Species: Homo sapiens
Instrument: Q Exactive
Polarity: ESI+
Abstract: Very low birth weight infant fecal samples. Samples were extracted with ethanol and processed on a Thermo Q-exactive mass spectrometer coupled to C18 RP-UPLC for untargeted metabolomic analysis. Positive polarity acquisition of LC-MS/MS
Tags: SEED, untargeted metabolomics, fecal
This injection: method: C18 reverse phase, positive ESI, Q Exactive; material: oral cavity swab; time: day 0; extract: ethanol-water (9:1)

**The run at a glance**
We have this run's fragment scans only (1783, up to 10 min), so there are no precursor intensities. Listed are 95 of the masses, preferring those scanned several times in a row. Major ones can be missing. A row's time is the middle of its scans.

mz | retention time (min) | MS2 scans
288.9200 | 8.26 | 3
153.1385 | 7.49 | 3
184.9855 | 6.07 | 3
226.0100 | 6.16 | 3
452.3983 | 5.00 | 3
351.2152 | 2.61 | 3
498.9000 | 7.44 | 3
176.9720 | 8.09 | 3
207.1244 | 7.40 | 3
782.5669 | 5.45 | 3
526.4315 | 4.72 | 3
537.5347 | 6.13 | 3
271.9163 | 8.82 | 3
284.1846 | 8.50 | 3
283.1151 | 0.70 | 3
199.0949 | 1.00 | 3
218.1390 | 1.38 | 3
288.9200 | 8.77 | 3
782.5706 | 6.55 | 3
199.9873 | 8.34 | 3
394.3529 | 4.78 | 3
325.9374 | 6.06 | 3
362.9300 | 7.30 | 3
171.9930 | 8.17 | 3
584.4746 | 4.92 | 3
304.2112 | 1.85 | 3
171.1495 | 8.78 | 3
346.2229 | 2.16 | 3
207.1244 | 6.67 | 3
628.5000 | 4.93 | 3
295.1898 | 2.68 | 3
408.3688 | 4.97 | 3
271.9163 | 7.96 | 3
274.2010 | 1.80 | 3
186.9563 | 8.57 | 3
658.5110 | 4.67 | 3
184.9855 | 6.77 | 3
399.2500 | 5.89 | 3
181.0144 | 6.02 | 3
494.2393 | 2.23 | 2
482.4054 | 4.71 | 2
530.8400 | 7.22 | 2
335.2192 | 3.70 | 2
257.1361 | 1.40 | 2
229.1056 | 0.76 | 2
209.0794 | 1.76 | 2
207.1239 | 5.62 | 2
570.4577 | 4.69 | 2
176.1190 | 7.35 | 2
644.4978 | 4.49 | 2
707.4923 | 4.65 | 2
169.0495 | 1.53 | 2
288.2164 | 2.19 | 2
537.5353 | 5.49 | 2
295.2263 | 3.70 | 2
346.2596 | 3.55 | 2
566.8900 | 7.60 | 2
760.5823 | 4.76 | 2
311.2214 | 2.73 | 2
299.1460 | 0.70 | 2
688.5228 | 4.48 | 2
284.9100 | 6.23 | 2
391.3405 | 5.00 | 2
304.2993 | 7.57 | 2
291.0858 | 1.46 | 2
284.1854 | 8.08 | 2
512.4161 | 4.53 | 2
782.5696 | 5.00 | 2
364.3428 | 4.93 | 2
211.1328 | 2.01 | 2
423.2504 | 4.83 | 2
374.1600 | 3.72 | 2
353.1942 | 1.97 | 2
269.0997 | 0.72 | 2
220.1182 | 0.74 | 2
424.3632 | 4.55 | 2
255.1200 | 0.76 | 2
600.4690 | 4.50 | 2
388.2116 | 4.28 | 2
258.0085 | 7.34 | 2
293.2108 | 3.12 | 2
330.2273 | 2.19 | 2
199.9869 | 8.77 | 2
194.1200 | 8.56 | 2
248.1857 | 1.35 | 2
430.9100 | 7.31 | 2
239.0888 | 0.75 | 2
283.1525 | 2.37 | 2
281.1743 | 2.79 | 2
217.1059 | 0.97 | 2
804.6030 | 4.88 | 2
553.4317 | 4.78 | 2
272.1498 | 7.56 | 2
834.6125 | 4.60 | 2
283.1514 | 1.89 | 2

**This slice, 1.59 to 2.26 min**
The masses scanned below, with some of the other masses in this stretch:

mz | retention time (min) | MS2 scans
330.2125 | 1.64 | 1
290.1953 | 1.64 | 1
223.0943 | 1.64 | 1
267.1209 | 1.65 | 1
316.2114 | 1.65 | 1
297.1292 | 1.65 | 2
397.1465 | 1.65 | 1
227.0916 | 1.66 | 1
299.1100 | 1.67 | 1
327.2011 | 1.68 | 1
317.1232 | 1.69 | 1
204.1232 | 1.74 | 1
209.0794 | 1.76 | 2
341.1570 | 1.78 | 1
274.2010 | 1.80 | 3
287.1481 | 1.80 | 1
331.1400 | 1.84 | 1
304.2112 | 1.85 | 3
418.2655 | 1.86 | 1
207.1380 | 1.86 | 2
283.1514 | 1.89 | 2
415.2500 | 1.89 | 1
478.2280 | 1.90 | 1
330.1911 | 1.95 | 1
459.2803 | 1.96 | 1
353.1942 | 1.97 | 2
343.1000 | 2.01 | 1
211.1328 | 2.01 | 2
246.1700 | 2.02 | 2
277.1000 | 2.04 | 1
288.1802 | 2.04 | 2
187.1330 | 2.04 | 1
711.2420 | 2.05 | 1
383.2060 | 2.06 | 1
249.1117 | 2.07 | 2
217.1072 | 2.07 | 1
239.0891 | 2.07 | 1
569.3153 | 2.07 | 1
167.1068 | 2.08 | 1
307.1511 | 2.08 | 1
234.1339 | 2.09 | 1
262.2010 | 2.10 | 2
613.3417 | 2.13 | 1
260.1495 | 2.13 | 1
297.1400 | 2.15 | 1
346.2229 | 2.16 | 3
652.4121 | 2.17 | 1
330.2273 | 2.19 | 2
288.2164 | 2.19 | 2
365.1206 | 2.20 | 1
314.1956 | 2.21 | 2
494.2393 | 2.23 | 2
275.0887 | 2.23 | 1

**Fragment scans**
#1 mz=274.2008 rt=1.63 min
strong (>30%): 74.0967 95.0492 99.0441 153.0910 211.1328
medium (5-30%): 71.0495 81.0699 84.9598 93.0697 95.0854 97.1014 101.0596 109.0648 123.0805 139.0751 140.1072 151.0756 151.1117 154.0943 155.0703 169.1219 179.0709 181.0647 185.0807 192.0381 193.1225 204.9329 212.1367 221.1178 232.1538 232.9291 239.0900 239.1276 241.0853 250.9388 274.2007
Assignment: Composition C14H28NO4+; not identified further. A better scan would help confirm this. (p = 0.90).
Fragment ions: m/z 71.0495 C4H7O+ | m/z 81.0699 C6H9+ (loss of C8H19NO4) | m/z 93.0697 C7H9+ | m/z 95.0492 C6H7O+ | m/z 95.0854 C7H11+ (loss of C7H17NO4) | m/z 97.1014 C7H13+ (loss of C7H15NO4) | m/z 99.0441 C5H7O2+ (loss of C9H21NO2) | m/z 101.0596 C5H9O2+ (loss of C9H19NO2) | m/z 109.0648 C7H9O+ | m/z 123.0805 C8H11O+ | m/z 139.0751 C8H11O2+ | m/z 169.1219 C10H17O2+ (loss of C4H11NO2) | m/z 193.1225 C12H17O2+ | m/z 211.1328 C12H19O3+ | m/z 232.1538 C11H22NO4+ (loss of C3H6) | m/z 274.2007 precursor

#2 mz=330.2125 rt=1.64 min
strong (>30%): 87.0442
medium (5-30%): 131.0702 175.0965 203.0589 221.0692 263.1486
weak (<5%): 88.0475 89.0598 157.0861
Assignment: Composition C13H32NO8+; not identified further. This ion alone may not settle the call. (p = 0.92).
Fragment ions: m/z 87.0442 C4H7O2+ | m/z 89.0598 C4H9O2+ | m/z 131.0702 C6H11O3+ | m/z 175.0965 C8H15O4+ | m/z 263.1486 C12H23O6+

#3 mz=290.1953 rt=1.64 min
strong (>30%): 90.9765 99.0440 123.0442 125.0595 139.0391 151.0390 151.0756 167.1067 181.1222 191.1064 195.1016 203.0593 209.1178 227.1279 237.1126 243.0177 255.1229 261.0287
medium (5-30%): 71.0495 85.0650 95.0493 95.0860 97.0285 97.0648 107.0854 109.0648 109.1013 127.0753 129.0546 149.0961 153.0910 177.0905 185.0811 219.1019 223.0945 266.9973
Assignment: C14H28NO5+; most likely C14H24O5 as [M+NH4]+. No structure assigned. A better scan would help confirm this. (p = 0.73).
Fragment ions: m/z 71.0495 C4H7O+ | m/z 85.0650 C5H9O+ | m/z 95.0493 C6H7O+ | m/z 95.0860 C7H11+ (loss of C7H17NO5) | m/z 97.0285 C5H5O2+ | m/z 97.0648 C6H9O+ (loss of C8H19NO4) | m/z 99.0440 C5H7O2+ (loss of C9H21NO3) | m/z 107.0854 C8H11+ | m/z 109.0648 C7H9O+ | m/z 109.1013 C8H13+ (loss of C6H15NO5) | m/z 123.0442 C7H7O2+ | m/z 125.0595 C7H9O2+ | m/z 127.0753 C7H11O2+ (loss of C7H17NO3) | m/z 129.0546 C6H9O3+ (loss of C8H19NO2) | m/z 139.0391 C7H7O3+ | m/z 149.0961 C10H13O+ | m/z 151.0390 C8H7O3+ | m/z 151.0756 C9H11O2+ | m/z 153.0910 C9H13O2+ | m/z 177.0905 C11H13O2+ | m/z 181.1222 C11H17O2+ | m/z 191.1064 C12H15O2+ | m/z 195.1016 C11H15O3+ | m/z 209.1178 C12H17O3+ | m/z 227.1279 C12H19O4+

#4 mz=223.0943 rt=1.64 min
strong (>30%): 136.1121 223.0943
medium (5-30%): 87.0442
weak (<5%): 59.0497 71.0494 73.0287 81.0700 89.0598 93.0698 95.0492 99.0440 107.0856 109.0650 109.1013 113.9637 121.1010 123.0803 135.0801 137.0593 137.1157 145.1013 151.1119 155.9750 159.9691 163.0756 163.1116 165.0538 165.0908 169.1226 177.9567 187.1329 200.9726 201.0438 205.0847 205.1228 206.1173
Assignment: Composition C10H16NaO4+; not identified further. A better scan would help confirm this.

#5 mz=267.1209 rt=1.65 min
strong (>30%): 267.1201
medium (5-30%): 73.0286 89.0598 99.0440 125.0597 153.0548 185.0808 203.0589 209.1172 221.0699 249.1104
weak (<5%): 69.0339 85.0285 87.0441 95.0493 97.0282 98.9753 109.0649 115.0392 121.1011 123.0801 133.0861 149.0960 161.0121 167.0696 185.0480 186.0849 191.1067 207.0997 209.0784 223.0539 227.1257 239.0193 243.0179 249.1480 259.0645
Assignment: C12H20NaO5+; most likely C12H20O5 as [M+Na]+. No structure assigned. A better scan would help confirm this. (p = 0.77).
Fragment ions: m/z 69.0339 C4H5O+ (loss of C8H15NaO4) | m/z 73.0286 C3H5O2+ (loss of C9H15NaO3) | m/z 85.0285 C4H5O2+ (loss of C8H15NaO3) | m/z 87.0441 C4H7O2+ (loss of C8H13NaO3) | m/z 89.0598 C4H9O2+ (loss of C8H11NaO3) | m/z 95.0493 C6H7O+ (loss of C6H13NaO4) | m/z 97.0282 C5H5O2+ (loss of C7H15NaO3) | m/z 99.0440 C5H7O2+ (loss of C7H13NaO3) | m/z 109.0649 C7H9O+ (loss of C5H11NaO4) | m/z 115.0392 C5H7O3+ (loss of C7H13NaO2) | m/z 121.1011 C9H13+ (loss of C3H7NaO5) | m/z 123.0801 C8H11O+ (loss of C4H9NaO4) | m/z 125.0597 C7H9O2+ (loss of C5H11NaO3) | m/z 133.0861 C6H13O3+ (loss of C6H7NaO2) | m/z 149.0960 C10H13O+ | m/z 153.0548 C8H9O3+ | m/z 167.0696 C9H11O3+ | m/z 185.0808 C9H13O4+ (loss of C3H7NaO) | m/z 191.1067 C12H15O2+ | m/z 207.0997 C10H16NaO3+ (loss of C2H4O2) | m/z 209.0784 C9H14NaO4+ (loss of C3H6O) | m/z 209.1172 C12H17O3+ | m/z 249.1104 C12H18NaO4+ (loss of H2O) | m/z 267.1201 precursor

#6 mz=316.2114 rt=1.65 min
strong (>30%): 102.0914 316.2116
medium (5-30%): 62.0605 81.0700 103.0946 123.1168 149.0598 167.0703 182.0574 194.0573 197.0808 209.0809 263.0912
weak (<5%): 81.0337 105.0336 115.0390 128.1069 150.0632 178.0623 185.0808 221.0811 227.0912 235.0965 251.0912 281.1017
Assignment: C16H30NO5+; most likely C16H29NO5 as [M+H]+. No structure assigned. A better scan would help confirm this. (p = 0.91).
Fragment ions: m/z 62.0605 C2H8NO+ | m/z 81.0700 C6H9+ | m/z 102.0914 C5H12NO+ | m/z 105.0336 C7H5O+ | m/z 115.0390 C5H7O3+ | m/z 123.1168 C9H15+ (loss of C7H15NO5) | m/z 149.0598 C9H9O2+ | m/z 167.0703 C9H11O3+ | m/z 185.0808 C9H13O4+ (loss of C7H17NO) | m/z 316.2116 precursor
Ranked candidates for C16H29NO5 [M+H]+: COC(=O)CCC(=O)OCCN1C(C)(C)CC(O)CC1(C)C (40%) | C=C(CC(=O)OC)OOCCN1C(C)(C)CC(O)CC1(C)C (4%) | other (56%)

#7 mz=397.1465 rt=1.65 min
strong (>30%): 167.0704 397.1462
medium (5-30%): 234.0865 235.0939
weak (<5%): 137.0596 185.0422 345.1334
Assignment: [M+Na]+ of C17H26O9; a weak lead is Dihydrosyringin, COc1cc(CCCO)cc(OC)c1OC1OC(CO)C(O)C(O)C1O or something close to it. (p = 0.51).
Fragment ions: m/z 137.0596 C8H9O2+ | m/z 167.0704 C9H11O3+ | m/z 185.0422 C6H10NaO5+ | m/z 234.0865 C11H15NaO4+• | m/z 235.0939 C11H16NaO4+ (loss of C6H10O5) | m/z 397.1462 precursor
Ranked candidates for C17H26O9 [M+Na]+: Dihydrosyringin, COc1cc(CCCO)cc(OC)c1OC1OC(CO)C(O)C(O)C1O (41%) | other (59%)

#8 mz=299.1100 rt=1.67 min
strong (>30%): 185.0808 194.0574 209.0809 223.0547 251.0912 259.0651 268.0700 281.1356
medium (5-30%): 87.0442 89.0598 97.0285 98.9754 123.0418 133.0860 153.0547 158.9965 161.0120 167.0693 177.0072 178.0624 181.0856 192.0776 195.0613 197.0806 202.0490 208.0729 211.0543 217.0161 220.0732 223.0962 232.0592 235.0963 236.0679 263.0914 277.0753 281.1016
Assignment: Composition C12H20NaO7+; not identified further. This ion alone may not settle the call.

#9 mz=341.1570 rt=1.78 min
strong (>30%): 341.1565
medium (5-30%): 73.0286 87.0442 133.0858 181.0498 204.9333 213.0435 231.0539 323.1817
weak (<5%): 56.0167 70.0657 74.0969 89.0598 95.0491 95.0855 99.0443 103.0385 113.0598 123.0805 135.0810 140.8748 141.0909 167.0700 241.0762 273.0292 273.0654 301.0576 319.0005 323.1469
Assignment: Mass differences fit H2O to 323.1469. By mass alone: 135.0810 C9H11O+, 123.0805 C8H11O+, 113.0598 C6H9O2+, 103.0385 C4H7O3+, 99.0443 C5H7O2+, 95.0855 C7H11+, 89.0598 C4H9O2+, 87.0442 C4H7O2+, 74.0969 C4H12N+, 73.0286 C3H5O2+, 70.0657 C4H8N+. Commonly read as 89.0598 (polyethylene glycol unit), 70.0657 (proline immonium), though other structures fit.

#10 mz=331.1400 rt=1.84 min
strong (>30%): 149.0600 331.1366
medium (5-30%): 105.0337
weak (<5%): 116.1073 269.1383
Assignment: Ranked ion formulas (unconfirmed): C15H23O8+ 0.26.

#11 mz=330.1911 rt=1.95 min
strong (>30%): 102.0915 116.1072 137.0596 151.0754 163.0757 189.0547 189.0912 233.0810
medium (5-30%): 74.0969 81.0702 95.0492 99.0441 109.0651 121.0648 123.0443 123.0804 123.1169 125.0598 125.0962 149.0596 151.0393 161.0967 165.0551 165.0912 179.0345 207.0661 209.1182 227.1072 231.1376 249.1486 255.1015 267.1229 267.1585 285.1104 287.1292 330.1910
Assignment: Composition C16H28NO6+; not identified further. (p = 0.95).
Fragment ions: m/z 81.0702 C6H9+ | m/z 95.0492 C6H7O+ | m/z 99.0441 C5H7O2+ | m/z 109.0651 C7H9O+ | m/z 121.0648 C8H9O+ | m/z 123.0443 C7H7O2+ | m/z 123.0804 C8H11O+ | m/z 123.1169 C9H15+ | m/z 125.0598 C7H9O2+ | m/z 125.0962 C8H13O+ | m/z 137.0596 C8H9O2+ (loss of C8H19NO4) | m/z 149.0596 C9H9O2+ | m/z 151.0393 C8H7O3+ | m/z 151.0754 C9H11O2+ (loss of C7H17NO4) | m/z 161.0967 C11H13O+ | m/z 163.0757 C10H11O2+ | m/z 165.0551 C9H9O3+ | m/z 165.0912 C10H13O2+ (loss of C6H15NO4) | m/z 179.0345 C9H7O4+ | m/z 209.1182 C12H17O3+ (loss of C4H11NO3) | m/z 227.1072 C15H15O2+ | m/z 231.1376 C15H19O2+ | m/z 249.1486 C15H21O3+ | m/z 267.1229 C14H19O5+ | m/z 267.1585 C15H23O4+ (loss of CH5NO2) | m/z 330.1910 precursor

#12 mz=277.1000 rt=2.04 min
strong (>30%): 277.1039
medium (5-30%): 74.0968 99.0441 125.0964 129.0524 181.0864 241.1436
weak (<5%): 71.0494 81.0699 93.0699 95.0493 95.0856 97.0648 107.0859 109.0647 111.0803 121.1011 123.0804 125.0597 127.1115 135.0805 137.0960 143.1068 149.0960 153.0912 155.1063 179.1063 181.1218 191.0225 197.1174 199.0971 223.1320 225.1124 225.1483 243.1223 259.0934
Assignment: By mass alone: 135.0805 C9H11O+, 125.0964 C8H13O+, 121.1011 C9H13+, 107.0859 C8H11+, 99.0441 C5H7O2+, 97.0648 C6H9O+, 95.0856 C7H11+, 95.0493 C6H7O+, 93.0699 C7H9+, 81.0699 C6H9+, 74.0968 C4H12N+, 71.0494 C4H7O+.

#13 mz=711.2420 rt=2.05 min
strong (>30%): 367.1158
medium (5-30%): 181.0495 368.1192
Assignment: Ion formula probably C38H40NaO12+. (p = 0.57).
Fragment ions: m/z 181.0495 C9H9O4+ | m/z 367.1158 C19H20NaO6+

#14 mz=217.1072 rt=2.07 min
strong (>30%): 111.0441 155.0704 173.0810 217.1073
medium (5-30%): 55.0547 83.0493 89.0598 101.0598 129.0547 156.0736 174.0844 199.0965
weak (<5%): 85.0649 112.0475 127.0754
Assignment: Composition C10H17O5+; not identified further. (p = 0.99).
Fragment ions: m/z 55.0547 C4H7+ (loss of C6H10O5) | m/z 83.0493 C5H7O+ (loss of C5H10O4) | m/z 89.0598 C4H9O2+ (loss of C6H8O3) | m/z 101.0598 C5H9O2+ (loss of C5H8O3) | m/z 111.0441 C6H7O2+ (loss of C4H10O3) | m/z 127.0754 C7H11O2+ (loss of C3H6O3) | m/z 129.0547 C6H9O3+ (loss of C4H8O2) | m/z 155.0704 C8H11O3+ (loss of C2H6O2) | m/z 173.0810 C8H13O4+ (loss of C2H4O) | m/z 199.0965 C10H15O4+ (loss of H2O) | m/z 217.1073 precursor

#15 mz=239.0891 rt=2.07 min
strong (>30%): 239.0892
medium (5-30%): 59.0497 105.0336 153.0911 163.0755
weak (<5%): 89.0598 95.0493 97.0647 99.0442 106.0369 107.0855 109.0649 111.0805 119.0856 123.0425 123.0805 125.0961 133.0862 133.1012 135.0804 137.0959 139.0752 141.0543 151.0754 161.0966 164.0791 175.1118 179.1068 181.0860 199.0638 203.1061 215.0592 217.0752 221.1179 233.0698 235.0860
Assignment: Composition C10H16NaO5+; not identified further. This ion alone may not settle the call. (p = 0.94).
Fragment ions: m/z 59.0497 C3H7O+ (loss of C7H9NaO4) | m/z 89.0598 C4H9O2+ (loss of C6H7NaO3) | m/z 95.0493 C6H7O+ (loss of C4H9NaO4) | m/z 97.0647 C6H9O+ (loss of C4H7NaO4) | m/z 99.0442 C5H7O2+ (loss of C5H9NaO3) | m/z 105.0336 C7H5O+ | m/z 107.0855 C8H11+ (loss of C2H5NaO5) | m/z 109.0649 C7H9O+ (loss of C3H7NaO4) | m/z 111.0805 C7H11O+ (loss of C3H5NaO4) | m/z 119.0856 C9H11+ | m/z 123.0425 C5H8NaO2+ (loss of C5H8O3) | m/z 123.0805 C8H11O+ (loss of C2H5NaO4) | m/z 125.0961 C8H13O+ (loss of C2H3NaO4) | m/z 133.0862 C6H13O3+ (loss of C4H3NaO2) | m/z 135.0804 C9H11O+ | m/z 137.0959 C9H13O+ (loss of CH3NaO4) | m/z 139.0752 C8H11O2+ (loss of C2H5NaO3) | m/z 141.0543 C7H9O3+ (loss of C3H7NaO2) | m/z 151.0754 C9H11O2+ | m/z 153.0911 C9H13O2+ (loss of CH3NaO3) | m/z 163.0755 C10H11O2+ | m/z 181.0860 C10H13O3+ | m/z 239.0892 precursor

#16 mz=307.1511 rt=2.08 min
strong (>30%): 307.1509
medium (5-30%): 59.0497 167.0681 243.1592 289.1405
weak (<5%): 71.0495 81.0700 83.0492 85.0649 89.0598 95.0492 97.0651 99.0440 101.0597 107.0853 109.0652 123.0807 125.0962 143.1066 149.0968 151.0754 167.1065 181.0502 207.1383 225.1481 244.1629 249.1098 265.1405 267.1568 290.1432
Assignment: C15H24NaO5+; most likely C15H24O5 as [M+Na]+. No structure assigned. (p = 0.95).
Fragment ions: m/z 59.0497 C3H7O+ | m/z 71.0495 C4H7O+ | m/z 81.0700 C6H9+ | m/z 83.0492 C5H7O+ | m/z 85.0649 C5H9O+ | m/z 89.0598 C4H9O2+ | m/z 95.0492 C6H7O+ | m/z 97.0651 C6H9O+ | m/z 99.0440 C5H7O2+ | m/z 101.0597 C5H9O2+ | m/z 107.0853 C8H11+ | m/z 109.0652 C7H9O+ (loss of C8H15NaO4) | m/z 123.0807 C8H11O+ (loss of C7H13NaO4) | m/z 125.0962 C8H13O+ (loss of C7H11NaO4) | m/z 143.1066 C8H15O2+ (loss of C7H9NaO3) | m/z 149.0968 C10H13O+ (loss of C5H11NaO4) | m/z 151.0754 C9H11O2+ (loss of C6H13NaO3) | m/z 167.0681 C7H12NaO3+ (loss of C8H12O2) | m/z 167.1065 C10H15O2+ (loss of C5H9NaO3) | m/z 181.0502 C9H9O4+ | m/z 207.1383 C13H19O2+ (loss of C2H5NaO3) | m/z 225.1481 C13H21O3+ (loss of C2H3NaO2) | m/z 243.1592 C13H23O4+ (loss of C2HNaO) | m/z 249.1098 C12H18NaO4+ (loss of C3H6O) | m/z 265.1405 C13H22NaO4+ (loss of C2H2O) | m/z 289.1405 C15H22NaO4+ (loss of H2O) | m/z 307.1509 precursor

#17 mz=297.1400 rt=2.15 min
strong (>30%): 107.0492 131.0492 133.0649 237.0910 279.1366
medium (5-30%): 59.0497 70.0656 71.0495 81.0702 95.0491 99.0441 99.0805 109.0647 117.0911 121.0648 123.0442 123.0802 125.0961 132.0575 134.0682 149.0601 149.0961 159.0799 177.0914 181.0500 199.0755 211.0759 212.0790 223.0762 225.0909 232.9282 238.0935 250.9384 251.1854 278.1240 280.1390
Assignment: By mass alone: 95.0491 C6H7O+, 81.0702 C6H9+, 71.0495 C4H7O+, 70.0656 C4H8N+, 59.0497 C3H7O+.

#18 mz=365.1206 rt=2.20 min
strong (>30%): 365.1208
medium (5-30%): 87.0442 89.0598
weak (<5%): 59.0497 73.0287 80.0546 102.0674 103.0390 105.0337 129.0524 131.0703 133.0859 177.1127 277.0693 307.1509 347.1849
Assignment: C16H22NaO8+; most likely C16H22O8 as [M+Na]+. No structure assigned. (p = 0.93).
Fragment ions: m/z 59.0497 C3H7O+ | m/z 73.0287 C3H5O2+ | m/z 87.0442 C4H7O2+ | m/z 89.0598 C4H9O2+ | m/z 103.0390 C4H7O3+ | m/z 105.0337 C7H5O+ | m/z 129.0524 C4H10NaO3+ | m/z 131.0703 C6H11O3+ | m/z 133.0859 C6H13O3+ | m/z 177.1127 C8H17O4+ (loss of C8H5NaO4) | m/z 277.0693 C12H14NaO6+ (loss of C4H8O2) | m/z 365.1208 precursor

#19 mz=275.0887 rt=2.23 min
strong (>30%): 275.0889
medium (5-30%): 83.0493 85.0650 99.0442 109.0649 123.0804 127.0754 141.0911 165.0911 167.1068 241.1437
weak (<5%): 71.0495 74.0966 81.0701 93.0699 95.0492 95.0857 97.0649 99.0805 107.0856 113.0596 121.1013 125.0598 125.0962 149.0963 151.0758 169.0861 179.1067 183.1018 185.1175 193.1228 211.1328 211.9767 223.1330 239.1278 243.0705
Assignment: Ion formula probably C13H16NaO5+. This ion alone may not settle the call. (p = 0.64).
Fragment ions: m/z 71.0495 C4H7O+ | m/z 81.0701 C6H9+ (loss of C7H7NaO5) | m/z 83.0493 C5H7O+ (loss of C8H9NaO4) | m/z 85.0650 C5H9O+ (loss of C8H7NaO4) | m/z 93.0699 C7H9+ (loss of C6H7NaO5) | m/z 95.0492 C6H7O+ (loss of C7H9NaO4) | m/z 95.0857 C7H11+ (loss of C6H5NaO5) | m/z 97.0649 C6H9O+ (loss of C7H7NaO4) | m/z 99.0442 C5H7O2+ (loss of C8H9NaO3) | m/z 99.0805 C6H11O+ (loss of C7H5NaO4) | m/z 107.0856 C8H11+ (loss of C5H5NaO5) | m/z 109.0649 C7H9O+ (loss of C6H7NaO4) | m/z 113.0596 C6H9O2+ (loss of C7H7NaO3) | m/z 121.1013 C9H13+ (loss of C4H3NaO5) | m/z 123.0804 C8H11O+ (loss of C5H5NaO4) | m/z 125.0598 C7H9O2+ (loss of C6H7NaO3) | m/z 125.0962 C8H13O+ (loss of C5H3NaO4) | m/z 127.0754 C7H11O2+ (loss of C6H5NaO3) | m/z 141.0911 C8H13O2+ (loss of C5H3NaO3) | m/z 149.0963 C10H13O+ (loss of C3H3NaO4) | m/z 151.0758 C9H11O2+ (loss of C4H5NaO3) | m/z 165.0911 C10H13O2+ (loss of C3H3NaO3) | m/z 167.1068 C10H15O2+ (loss of C3HNaO3) | m/z 169.0861 C9H13O3+ (loss of C4H3NaO2) | m/z 179.1067 C11H15O2+ (loss of C2HNaO3) | m/z 183.1018 C10H15O3+ (loss of C3HNaO2) | m/z 275.0889 precursor

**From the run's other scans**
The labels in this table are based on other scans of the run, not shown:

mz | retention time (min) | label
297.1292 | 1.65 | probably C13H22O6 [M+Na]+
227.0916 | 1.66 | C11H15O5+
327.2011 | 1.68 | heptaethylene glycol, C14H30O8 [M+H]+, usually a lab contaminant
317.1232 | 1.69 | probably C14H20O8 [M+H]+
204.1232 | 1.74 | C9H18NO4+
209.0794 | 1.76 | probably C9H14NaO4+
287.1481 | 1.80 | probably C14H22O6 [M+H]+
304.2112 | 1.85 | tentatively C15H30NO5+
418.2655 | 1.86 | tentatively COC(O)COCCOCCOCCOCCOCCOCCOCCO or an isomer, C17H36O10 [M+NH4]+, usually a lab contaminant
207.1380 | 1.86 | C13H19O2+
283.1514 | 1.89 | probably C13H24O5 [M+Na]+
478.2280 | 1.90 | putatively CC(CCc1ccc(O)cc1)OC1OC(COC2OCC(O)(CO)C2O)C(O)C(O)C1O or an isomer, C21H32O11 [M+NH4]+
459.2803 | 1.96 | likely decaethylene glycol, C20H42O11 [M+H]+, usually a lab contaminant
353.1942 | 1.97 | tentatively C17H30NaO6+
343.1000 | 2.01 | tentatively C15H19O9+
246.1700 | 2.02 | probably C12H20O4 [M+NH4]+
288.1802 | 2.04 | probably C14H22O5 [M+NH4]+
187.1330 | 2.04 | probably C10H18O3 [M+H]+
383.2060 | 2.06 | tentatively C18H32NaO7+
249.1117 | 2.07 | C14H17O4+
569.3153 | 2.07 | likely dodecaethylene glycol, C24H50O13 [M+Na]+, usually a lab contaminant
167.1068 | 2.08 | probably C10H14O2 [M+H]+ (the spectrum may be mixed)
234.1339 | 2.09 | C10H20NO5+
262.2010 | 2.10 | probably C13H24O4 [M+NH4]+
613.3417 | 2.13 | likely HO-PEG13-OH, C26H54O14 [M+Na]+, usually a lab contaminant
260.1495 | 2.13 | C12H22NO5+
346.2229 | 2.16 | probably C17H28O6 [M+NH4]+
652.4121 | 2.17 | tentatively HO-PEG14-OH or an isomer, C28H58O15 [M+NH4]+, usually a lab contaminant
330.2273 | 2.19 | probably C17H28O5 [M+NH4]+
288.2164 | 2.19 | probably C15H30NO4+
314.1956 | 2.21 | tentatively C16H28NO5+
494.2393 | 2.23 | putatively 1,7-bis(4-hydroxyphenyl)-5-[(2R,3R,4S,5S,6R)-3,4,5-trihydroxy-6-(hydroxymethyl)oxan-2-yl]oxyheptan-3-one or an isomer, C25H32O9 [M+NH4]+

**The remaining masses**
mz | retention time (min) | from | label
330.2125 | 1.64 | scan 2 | probably C13H32NO8+
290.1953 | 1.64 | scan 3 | probably C14H24O5 [M+NH4]+
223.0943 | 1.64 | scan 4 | probably C10H16NaO4+
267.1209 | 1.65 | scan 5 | probably C12H20O5 [M+Na]+
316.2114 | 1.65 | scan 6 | probably C16H29NO5 [M+H]+
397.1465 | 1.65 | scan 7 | tentatively Dihydrosyringin or an isomer, C17H26O9 [M+Na]+
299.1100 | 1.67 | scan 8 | probably C12H20NaO7+
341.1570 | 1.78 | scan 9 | unassigned
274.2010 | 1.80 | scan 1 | probably C14H28NO4+
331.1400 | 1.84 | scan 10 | unassigned
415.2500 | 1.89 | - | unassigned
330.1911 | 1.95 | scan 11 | C16H28NO6+
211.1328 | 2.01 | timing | probably [M+H-H2O]+ of the molecule that gives 246.1700 (C12H20O4)
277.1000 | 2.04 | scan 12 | unassigned
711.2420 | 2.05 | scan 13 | tentatively C38H40NaO12+
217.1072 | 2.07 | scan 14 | C10H17O5+
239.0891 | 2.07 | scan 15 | probably C10H16NaO5+
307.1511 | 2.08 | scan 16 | probably C15H24O5 [M+Na]+
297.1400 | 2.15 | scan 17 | unassigned
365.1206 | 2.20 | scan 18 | probably C16H22O8 [M+Na]+
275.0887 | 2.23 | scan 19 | tentatively C13H16NaO5+

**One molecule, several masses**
- At 2.02 min, 2 masses probably come from one molecule, C12H20O4: 246.1700 [M+NH4]+ and 211.1328 [M+H-H2O]+.